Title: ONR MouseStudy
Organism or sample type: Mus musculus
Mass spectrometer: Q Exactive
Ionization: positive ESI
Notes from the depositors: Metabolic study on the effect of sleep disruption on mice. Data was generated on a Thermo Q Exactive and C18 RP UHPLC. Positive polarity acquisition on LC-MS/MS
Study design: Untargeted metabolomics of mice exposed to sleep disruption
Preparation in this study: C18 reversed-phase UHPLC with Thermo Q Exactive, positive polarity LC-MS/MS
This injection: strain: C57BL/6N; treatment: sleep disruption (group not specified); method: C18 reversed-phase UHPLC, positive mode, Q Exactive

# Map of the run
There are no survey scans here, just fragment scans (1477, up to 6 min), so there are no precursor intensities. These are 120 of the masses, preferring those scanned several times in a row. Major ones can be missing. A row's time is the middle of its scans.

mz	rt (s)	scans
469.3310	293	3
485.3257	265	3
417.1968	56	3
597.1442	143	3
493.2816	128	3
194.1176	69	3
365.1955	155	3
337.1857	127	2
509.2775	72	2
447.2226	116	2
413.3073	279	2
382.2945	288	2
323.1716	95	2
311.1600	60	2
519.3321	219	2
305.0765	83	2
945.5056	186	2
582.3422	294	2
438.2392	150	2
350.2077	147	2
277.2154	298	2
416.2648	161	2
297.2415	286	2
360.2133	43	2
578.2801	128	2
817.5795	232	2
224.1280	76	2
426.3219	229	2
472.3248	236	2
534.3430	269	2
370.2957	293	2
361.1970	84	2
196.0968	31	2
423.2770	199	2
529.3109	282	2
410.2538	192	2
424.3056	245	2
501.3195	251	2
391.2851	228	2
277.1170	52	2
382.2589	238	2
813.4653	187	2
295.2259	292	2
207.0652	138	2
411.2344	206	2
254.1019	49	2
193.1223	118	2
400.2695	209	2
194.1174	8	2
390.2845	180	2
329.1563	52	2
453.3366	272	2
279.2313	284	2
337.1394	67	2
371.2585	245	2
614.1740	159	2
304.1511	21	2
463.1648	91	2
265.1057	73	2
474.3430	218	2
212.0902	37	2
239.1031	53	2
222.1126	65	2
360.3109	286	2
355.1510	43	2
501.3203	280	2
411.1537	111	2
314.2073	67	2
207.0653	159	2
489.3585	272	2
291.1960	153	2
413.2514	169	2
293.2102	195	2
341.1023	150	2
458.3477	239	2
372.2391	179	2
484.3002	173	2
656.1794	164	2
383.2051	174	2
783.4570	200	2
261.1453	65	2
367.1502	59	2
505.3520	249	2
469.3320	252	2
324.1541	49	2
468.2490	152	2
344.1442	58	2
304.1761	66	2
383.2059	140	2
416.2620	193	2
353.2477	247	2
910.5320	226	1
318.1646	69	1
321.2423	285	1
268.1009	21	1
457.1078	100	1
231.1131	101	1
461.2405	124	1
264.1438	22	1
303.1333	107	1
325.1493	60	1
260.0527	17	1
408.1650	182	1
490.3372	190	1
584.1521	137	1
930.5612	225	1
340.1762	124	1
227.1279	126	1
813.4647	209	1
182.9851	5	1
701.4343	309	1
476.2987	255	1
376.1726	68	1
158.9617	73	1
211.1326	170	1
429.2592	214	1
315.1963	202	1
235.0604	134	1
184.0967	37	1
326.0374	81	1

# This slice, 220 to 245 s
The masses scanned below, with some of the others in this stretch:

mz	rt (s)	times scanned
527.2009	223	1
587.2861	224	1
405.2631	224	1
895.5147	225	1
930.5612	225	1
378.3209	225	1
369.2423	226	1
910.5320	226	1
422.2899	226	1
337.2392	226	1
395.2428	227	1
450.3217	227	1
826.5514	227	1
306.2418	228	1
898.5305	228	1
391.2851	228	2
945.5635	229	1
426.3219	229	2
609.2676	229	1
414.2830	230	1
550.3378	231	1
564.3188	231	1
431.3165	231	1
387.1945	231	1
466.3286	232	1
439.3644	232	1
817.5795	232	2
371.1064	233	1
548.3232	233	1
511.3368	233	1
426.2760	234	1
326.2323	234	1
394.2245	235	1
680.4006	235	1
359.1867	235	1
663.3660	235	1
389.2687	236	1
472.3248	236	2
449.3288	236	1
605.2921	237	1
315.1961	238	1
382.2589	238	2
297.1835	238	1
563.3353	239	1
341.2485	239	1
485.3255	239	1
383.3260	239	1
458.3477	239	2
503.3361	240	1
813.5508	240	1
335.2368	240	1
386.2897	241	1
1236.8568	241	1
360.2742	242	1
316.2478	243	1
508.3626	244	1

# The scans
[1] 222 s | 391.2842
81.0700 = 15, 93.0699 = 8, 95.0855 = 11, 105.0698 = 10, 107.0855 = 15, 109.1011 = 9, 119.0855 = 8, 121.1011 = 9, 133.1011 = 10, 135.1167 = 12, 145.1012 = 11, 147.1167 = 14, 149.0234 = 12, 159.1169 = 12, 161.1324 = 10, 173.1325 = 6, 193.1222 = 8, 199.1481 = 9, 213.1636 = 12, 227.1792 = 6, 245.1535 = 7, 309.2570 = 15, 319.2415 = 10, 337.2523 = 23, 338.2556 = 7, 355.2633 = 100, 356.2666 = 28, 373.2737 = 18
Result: Mass differences fit H2O to 373.2737, 2 H2O to 355.2633, 3 H2O to 337.2523. Peaks explained: 373.2737 C24H37O3+, 355.2633 C24H35O2+, 337.2523 C24H33O+. [M+H]+ of C24H38O4; probably 12-Ketolithocholic acid, CC(CCC(=O)O)C1CCC2C3CCC4CC(O)CCC4(C)C3CC(=O)C12C or a near isomer. Confidence 0.81. Likely class: Steroids and steroid derivatives.
Ranked candidates for C24H38O4 [M+H]+:
- 12-Ketolithocholic acid, CC(CCC(=O)O)C1CCC2C3CCC4CC(O)CCC4(C)C3CC(=O)C12C (29%)
- CC(CCC(=O)O)C1CCC2C3CCC4CCCCC4(C)C3C(=O)C(O)C12C (7%)
- 3beta-Hydroxy-11-oxo-5beta-cholan-24-oic Acid, CC(CCC(=O)O)C1CCC2C3CCC4CC(O)CCC4(C)C3C(=O)CC12C (4%)
- 3a,7k-chenodeoxy-cholic-acid, CC(CCC(=O)O)C1CCC2C3C(=O)CC4CC(O)CCC4(C)C3CCC12C (4%)
- 7beta-Hydroxy-12-oxo-5beta-cholan-24-oic Acid, CC(CCC(=O)O)C1CCC2C3C(O)CC4CCCCC4(C)C3CC(=O)C12C (4%)
- other (52%)

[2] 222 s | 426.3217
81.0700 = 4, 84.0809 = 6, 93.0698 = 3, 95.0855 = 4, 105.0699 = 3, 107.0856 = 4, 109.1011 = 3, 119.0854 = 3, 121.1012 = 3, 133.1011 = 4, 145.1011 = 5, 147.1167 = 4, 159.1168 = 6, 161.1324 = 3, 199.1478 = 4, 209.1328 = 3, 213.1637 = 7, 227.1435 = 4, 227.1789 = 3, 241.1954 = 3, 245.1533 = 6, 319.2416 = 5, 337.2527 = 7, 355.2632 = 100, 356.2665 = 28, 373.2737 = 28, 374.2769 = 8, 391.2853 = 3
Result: Composition C24H44NO5+; not identified further. Confidence 1.00. Likely class: Steroids and steroid derivatives.

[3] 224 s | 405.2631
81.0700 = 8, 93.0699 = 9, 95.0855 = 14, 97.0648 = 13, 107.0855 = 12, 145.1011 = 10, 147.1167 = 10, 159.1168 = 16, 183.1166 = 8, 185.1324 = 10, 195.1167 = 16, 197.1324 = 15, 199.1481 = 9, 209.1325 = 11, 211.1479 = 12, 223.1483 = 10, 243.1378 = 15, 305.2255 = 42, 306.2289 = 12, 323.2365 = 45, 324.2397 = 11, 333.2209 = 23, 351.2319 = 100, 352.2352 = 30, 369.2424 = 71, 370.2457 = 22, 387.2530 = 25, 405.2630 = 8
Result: Assigned ions: 369.2424 C24H33O3+, 351.2319 C24H31O2+, 323.2365 C23H31O+, 305.2255 C23H29+. Neutral formula C24H36O5 ([M+H]+); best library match 3a-7,12-diketo-cholanic-acid, SMILES CC(CCC(=O)O)C1CCC2C3C(=O)CC4CC(O)CCC4(C)C3CC(=O)C12C. Stereochemistry is not determined. Class: Lipids and lipid-like molecules > Steroids and steroid derivatives.

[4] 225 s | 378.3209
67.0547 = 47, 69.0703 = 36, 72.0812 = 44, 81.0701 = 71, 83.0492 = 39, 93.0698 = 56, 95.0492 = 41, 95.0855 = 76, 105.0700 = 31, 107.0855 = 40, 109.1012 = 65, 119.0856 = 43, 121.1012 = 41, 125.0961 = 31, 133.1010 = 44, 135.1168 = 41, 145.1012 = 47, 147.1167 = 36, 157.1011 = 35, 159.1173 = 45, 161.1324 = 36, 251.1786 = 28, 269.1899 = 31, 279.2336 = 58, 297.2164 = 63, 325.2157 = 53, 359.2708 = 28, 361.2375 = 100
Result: Ion formula probably C20H44NO5+. This spectrum alone may not be enough to confirm it. Confidence 0.63.

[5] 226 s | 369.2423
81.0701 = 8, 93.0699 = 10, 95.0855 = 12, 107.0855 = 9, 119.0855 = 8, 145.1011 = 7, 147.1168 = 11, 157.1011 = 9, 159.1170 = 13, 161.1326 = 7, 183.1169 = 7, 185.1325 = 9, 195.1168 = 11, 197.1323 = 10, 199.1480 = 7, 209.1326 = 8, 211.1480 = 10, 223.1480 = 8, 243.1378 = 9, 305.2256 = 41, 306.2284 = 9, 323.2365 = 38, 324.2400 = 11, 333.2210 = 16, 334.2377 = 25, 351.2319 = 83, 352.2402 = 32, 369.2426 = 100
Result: Comes out with scan 3, and together they fit one molecule, C24H36O5, as [M+H]+ there and [M+H-2H2O]+ here. That would make the ion C24H33O3+.

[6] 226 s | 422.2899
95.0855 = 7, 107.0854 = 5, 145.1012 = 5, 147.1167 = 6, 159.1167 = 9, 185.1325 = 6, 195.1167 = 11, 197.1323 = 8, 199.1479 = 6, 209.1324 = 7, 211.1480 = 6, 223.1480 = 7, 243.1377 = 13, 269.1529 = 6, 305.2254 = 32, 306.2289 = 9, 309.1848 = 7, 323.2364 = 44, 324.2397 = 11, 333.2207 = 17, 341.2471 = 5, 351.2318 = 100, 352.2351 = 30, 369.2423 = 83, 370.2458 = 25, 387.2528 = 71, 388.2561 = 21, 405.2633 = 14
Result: Appears at about the same time as scan 3, and the two masses fit one molecule, C24H36O5, as [M+H]+ there and [M+NH4]+ here. Mass differences fit NH3 to 405.2633, H2O + NH3 to 387.2528. [M+NH4]+ of C24H36O5; a weak lead is 3a-7,12-diketo-cholanic-acid, CC(CCC(=O)O)C1CCC2C3C(=O)CC4CC(O)CCC4(C)C3CC(=O)C12C or something close to it. Confidence 0.65. Likely class: Steroids and steroid derivatives.
Ranked candidates for C24H36O5 [M+NH4]+:
- 3a-7,12-diketo-cholanic-acid, CC(CCC(=O)O)C1CCC2C3C(=O)CC4CC(O)CCC4(C)C3CC(=O)C12C (34%)
- 3alpha-Hydroxy-1,7-dioxo-5beta-cholan-24-oic Acid, CC(CCC(=O)O)C1CCC2C3C(=O)CC4CC(O)CC(=O)C4(C)C3CCC12C (5%)
- CC(CCC(=O)O)C1CCC2C3CC(=O)C4CC(=O)CCC4(C)C3CC(O)C12C (3%)
- other (58%)

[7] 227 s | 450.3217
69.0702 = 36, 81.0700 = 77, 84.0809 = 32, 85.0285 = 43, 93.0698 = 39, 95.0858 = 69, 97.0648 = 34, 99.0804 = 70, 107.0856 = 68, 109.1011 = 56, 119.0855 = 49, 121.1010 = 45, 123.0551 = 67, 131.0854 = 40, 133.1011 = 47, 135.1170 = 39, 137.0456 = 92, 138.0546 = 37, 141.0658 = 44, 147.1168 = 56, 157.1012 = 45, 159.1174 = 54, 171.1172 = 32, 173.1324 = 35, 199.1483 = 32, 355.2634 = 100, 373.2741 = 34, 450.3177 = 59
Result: Composition C26H44NO5+; not identified further. Confidence 1.00.

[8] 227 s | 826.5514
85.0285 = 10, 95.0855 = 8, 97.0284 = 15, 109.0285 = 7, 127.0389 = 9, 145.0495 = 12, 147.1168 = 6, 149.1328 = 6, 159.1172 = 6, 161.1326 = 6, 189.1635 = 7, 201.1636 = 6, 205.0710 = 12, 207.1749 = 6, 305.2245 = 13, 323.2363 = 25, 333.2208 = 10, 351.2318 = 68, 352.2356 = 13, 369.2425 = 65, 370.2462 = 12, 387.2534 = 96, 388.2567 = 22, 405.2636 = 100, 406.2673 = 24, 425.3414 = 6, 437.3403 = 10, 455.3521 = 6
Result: Elutes with scan 3, and the two masses fit one molecule, C24H36O5, as [M+H]+ there and [2M+NH4]+ here. The ion is then C48H76NO10+.

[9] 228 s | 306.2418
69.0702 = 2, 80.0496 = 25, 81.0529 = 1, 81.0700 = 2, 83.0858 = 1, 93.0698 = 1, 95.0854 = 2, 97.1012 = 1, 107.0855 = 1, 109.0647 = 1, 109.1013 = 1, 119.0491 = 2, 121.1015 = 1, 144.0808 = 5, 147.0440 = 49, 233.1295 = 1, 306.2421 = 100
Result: Composition C19H32NO2+; not identified further. Confidence 0.98.

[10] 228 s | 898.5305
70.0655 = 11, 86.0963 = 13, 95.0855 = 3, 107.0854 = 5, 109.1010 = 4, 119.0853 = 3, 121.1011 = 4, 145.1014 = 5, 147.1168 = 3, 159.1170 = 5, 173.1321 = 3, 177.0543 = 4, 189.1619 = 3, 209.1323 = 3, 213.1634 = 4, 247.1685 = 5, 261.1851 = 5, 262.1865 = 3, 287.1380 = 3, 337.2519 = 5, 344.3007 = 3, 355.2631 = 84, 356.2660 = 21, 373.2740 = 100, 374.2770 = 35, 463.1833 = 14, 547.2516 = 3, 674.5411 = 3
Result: By mass alone: 159.1170 C12H15+, 86.0963 C5H12N+, 70.0655 C4H8N+.

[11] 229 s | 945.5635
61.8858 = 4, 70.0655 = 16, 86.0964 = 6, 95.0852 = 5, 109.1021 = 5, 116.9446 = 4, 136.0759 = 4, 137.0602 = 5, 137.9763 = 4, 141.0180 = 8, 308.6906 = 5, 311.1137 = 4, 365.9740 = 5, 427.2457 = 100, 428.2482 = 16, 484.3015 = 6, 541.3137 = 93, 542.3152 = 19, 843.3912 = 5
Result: By mass alone: 95.0852 C7H11+, 86.0964 C5H12N+, 70.0655 C4H8N+. Possible markers: 70.0655 (proline immonium).

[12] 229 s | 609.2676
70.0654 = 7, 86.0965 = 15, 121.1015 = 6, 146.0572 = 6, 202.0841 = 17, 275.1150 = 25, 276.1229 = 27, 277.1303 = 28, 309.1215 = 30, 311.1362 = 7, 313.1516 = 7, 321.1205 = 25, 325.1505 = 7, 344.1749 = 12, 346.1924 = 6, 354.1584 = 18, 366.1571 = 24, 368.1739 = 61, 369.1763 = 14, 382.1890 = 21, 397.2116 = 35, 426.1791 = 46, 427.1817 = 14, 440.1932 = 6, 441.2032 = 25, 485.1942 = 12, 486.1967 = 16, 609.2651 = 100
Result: Ion formula probably C33H38N4NaO6+. Confidence 0.55.

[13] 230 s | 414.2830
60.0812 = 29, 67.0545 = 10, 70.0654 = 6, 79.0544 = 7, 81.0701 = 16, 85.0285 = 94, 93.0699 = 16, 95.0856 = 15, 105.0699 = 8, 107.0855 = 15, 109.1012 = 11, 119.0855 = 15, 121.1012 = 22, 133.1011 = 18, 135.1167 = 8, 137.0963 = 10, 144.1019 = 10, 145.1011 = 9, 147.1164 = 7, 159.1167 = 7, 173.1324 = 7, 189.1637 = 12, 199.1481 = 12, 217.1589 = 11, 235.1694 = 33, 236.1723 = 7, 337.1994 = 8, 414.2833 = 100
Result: Peaks explained: 235.1694 C15H23O2+, 85.0285 C4H5O2+, 60.0812 C3H10N+. Fragments are those of a acylcarnitine. Mass fits CAR 15:2;O2, C22H39NO6, as [M+H]+.

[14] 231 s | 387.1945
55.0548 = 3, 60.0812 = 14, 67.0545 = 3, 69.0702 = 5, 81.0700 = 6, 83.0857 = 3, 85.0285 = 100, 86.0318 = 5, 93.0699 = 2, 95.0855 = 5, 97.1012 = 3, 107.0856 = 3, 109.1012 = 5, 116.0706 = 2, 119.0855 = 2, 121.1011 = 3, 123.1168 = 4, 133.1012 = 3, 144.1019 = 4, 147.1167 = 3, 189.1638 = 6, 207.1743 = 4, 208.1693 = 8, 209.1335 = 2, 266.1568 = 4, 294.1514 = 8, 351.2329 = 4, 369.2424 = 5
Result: By mass alone: 109.1012 C8H13+, 95.0855 C7H11+, 85.0285 C4H5O2+, 81.0700 C6H9+, 60.0812 C3H10N+. Possible markers: 85.0285 (the acylcarnitine marker). Candidate ion formulas, none certain: C18H31N2O5S+, score 0.15.

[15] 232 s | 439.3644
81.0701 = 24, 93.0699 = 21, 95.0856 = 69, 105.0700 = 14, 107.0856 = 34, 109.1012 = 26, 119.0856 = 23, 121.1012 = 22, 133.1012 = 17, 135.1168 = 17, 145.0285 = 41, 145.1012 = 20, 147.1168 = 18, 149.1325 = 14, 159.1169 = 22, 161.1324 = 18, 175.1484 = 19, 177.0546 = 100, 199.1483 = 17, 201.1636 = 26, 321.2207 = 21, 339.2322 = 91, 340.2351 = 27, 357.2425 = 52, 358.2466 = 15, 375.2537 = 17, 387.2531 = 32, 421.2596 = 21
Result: By mass alone: 119.0856 C9H11+, 109.1012 C8H13+, 107.0856 C8H11+, 95.0856 C7H11+, 81.0701 C6H9+.

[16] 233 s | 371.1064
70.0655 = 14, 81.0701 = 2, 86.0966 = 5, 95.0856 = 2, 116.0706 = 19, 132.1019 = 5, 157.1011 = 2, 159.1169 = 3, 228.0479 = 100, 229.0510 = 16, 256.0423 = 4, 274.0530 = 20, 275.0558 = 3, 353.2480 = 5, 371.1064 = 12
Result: Ion formula probably C19H19N2O4S+. Confidence 0.70.

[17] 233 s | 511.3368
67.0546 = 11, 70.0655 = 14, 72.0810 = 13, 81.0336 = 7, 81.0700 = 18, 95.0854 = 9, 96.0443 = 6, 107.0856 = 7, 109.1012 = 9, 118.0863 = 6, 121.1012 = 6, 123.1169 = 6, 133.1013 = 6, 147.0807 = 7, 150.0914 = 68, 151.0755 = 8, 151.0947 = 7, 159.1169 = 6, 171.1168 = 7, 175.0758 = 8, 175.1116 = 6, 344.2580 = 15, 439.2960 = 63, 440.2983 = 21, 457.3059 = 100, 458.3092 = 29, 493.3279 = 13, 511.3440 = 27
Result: Mass differences fit H2O to 493.3279, 3 H2O to 457.3059. Ion C27H47N2O7+, likely [M+H]+ of C27H46N2O7; structure open. A better scan would help confirm this. Confidence 0.72.

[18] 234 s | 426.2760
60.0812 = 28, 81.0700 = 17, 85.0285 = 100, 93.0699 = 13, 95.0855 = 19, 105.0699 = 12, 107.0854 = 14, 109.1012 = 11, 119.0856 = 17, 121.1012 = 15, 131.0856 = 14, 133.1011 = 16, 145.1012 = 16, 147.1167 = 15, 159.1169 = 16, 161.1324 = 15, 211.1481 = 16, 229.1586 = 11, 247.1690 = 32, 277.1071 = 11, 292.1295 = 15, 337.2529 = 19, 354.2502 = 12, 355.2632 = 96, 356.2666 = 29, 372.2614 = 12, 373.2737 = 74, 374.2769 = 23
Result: By mass alone: 119.0856 C9H11+, 95.0855 C7H11+, 85.0285 C4H5O2+, 81.0700 C6H9+, 60.0812 C3H10N+. Possible markers: 85.0285 (the acylcarnitine marker).

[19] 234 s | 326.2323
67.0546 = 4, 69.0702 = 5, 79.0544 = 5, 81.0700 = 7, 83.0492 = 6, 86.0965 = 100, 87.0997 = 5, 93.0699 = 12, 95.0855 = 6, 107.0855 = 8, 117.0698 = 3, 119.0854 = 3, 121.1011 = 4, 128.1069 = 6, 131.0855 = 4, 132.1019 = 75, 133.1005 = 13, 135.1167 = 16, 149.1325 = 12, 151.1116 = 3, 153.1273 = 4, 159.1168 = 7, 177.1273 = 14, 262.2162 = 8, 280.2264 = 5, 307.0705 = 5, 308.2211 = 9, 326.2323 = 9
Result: Peaks explained: 177.1273 C12H17O+, 135.1167 C10H15+, 133.1005 C10H13+, 132.1019 C6H14NO2+, 93.0699 C7H9+, 86.0965 C5H12N+. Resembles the [M+H]+ spectrum of JA-L-Ile (CCC=CCC1C(=O)CCC1CC(=O)NC(C(=O)O)C(C)CC, m/z 324.2169); the precursor differs by +H2. So [M+H]+ of C18H31NO4. The formula is firmer than the structure.

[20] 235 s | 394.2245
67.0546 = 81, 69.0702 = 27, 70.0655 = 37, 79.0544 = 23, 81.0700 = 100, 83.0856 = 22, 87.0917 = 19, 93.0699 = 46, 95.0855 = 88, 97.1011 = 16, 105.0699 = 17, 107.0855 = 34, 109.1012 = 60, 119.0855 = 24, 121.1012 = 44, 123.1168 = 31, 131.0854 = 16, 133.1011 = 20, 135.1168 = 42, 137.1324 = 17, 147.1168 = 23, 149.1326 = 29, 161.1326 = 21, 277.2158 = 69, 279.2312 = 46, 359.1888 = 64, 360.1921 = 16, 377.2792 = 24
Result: Assigned product ions: 359.1888 C18H31O5S+, 109.1012 C8H13+, 95.0855 C7H11+, 93.0699 C7H9+, 81.0700 C6H9+, 67.0546 C5H7+. Composition C18H36NO6S+; not identified further. Confidence 0.97. Likely class: Fatty Acyls.

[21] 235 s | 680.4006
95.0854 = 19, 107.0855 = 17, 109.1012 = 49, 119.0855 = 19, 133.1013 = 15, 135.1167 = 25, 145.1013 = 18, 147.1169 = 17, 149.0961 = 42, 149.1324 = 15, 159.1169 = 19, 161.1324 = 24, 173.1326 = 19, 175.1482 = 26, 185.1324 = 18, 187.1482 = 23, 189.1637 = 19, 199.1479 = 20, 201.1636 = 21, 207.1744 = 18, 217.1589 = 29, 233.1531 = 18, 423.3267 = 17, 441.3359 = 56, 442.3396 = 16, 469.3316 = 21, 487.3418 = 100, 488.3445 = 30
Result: Fragment formulas: 487.3418 C30H47O5+, 441.3359 C29H45O3+, 149.0961 C10H13O+, 109.1012 C8H13+. Ion C36H58NO11+, likely [M+NH4]+ of C36H54O11; structure open. Confidence 0.98.

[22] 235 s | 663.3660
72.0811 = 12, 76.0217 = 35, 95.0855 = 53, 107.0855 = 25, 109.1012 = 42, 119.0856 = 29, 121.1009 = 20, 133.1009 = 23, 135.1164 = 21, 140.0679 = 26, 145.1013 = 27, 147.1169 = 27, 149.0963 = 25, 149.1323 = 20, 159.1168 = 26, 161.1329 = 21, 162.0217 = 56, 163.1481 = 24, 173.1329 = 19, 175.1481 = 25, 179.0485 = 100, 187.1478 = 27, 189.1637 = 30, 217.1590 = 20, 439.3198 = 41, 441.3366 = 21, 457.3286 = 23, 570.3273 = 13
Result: By mass alone: 147.1169 C11H15+, 145.1013 C11H13+, 119.0856 C9H11+, 109.1012 C8H13+, 95.0855 C7H11+. Candidate ion formulas, none certain: C38H51N2O8+, score 0.28.

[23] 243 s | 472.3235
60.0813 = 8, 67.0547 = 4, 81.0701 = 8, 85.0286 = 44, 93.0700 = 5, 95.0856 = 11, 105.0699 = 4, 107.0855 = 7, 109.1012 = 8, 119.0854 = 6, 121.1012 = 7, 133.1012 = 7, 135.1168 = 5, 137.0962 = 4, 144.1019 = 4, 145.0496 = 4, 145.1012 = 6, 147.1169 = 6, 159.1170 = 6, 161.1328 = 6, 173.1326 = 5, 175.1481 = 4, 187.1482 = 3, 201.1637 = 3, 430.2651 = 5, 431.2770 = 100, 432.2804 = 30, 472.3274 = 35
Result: Composition C25H46NO7+; not identified further. Some main peaks are unassigned, so the spectrum may be mixed.

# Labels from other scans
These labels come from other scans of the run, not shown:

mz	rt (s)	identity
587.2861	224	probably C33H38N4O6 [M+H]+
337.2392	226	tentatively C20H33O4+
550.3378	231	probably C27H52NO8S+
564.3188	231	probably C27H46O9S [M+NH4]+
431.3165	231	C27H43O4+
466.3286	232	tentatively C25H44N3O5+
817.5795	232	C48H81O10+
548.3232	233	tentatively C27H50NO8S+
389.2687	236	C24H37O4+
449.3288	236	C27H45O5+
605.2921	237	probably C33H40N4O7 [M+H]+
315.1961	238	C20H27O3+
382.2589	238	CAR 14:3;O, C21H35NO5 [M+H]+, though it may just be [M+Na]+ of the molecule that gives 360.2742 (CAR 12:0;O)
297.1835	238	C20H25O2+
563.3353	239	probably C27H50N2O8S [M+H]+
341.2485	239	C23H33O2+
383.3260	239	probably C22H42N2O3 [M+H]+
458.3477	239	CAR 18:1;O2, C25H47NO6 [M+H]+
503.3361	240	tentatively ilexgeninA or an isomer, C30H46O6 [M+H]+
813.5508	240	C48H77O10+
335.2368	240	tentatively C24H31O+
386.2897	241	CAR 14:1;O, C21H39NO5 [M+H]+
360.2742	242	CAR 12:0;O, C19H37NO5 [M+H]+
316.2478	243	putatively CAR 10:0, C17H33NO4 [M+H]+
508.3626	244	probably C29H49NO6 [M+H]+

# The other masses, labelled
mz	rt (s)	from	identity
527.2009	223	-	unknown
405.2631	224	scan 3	putatively 3a-7,12-diketo-cholanic-acid, C24H36O5 [M+H]+
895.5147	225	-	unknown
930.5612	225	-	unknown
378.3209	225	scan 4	tentatively C20H44NO5+
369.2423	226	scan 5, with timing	probably [M+H-2H2O]+ of the molecule that gives 405.2631 (putatively 3a-7,12-diketo-cholanic-acid)
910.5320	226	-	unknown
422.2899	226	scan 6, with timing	probably [M+NH4]+ of the molecule that gives 405.2631 (putatively 3a-7,12-diketo-cholanic-acid)
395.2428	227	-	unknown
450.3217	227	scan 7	C26H44NO5+
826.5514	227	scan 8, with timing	probably [2M+NH4]+ of the molecule that gives 405.2631 (putatively 3a-7,12-diketo-cholanic-acid)
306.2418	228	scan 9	C19H32NO2+
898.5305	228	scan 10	unknown
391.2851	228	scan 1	likely 12-Ketolithocholic acid or an isomer, C24H38O4 [M+H]+
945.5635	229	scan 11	unknown
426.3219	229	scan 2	C24H44NO5+
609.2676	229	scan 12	tentatively C33H38N4NaO6+
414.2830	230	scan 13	CAR 15:2;O2, C22H39NO6 [M+H]+
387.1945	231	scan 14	unknown
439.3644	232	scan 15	unknown
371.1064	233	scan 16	tentatively C19H19N2O4S+
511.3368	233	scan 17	probably C27H46N2O7 [M+H]+
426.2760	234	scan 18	unknown
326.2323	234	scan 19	probably C18H31NO4 [M+H]+
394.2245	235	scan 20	C18H36NO6S+
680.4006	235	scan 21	probably C36H54O11 [M+NH4]+
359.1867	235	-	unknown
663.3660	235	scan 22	unknown
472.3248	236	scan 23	probably C25H46NO7+ (the spectrum may be mixed)
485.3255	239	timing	probably [M+H-H2O]+ of the molecule that gives 503.3361 (tentatively ilexgeninA or an isomer)
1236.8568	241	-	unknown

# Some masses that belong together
- At 224 s, 4 masses probably come from one molecule, putatively 3a-7,12-diketo-cholanic-acid (C24H36O5): 405.2631 [M+H]+, 422.2899 [M+NH4]+, 369.2423 [M+H-2H2O]+ and 826.5514 [2M+NH4]+.
- At 240 s, 2 masses probably come from one molecule, tentatively ilexgeninA or an isomer (C30H46O6): 503.3361 [M+H]+ and 485.3255 [M+H-H2O]+.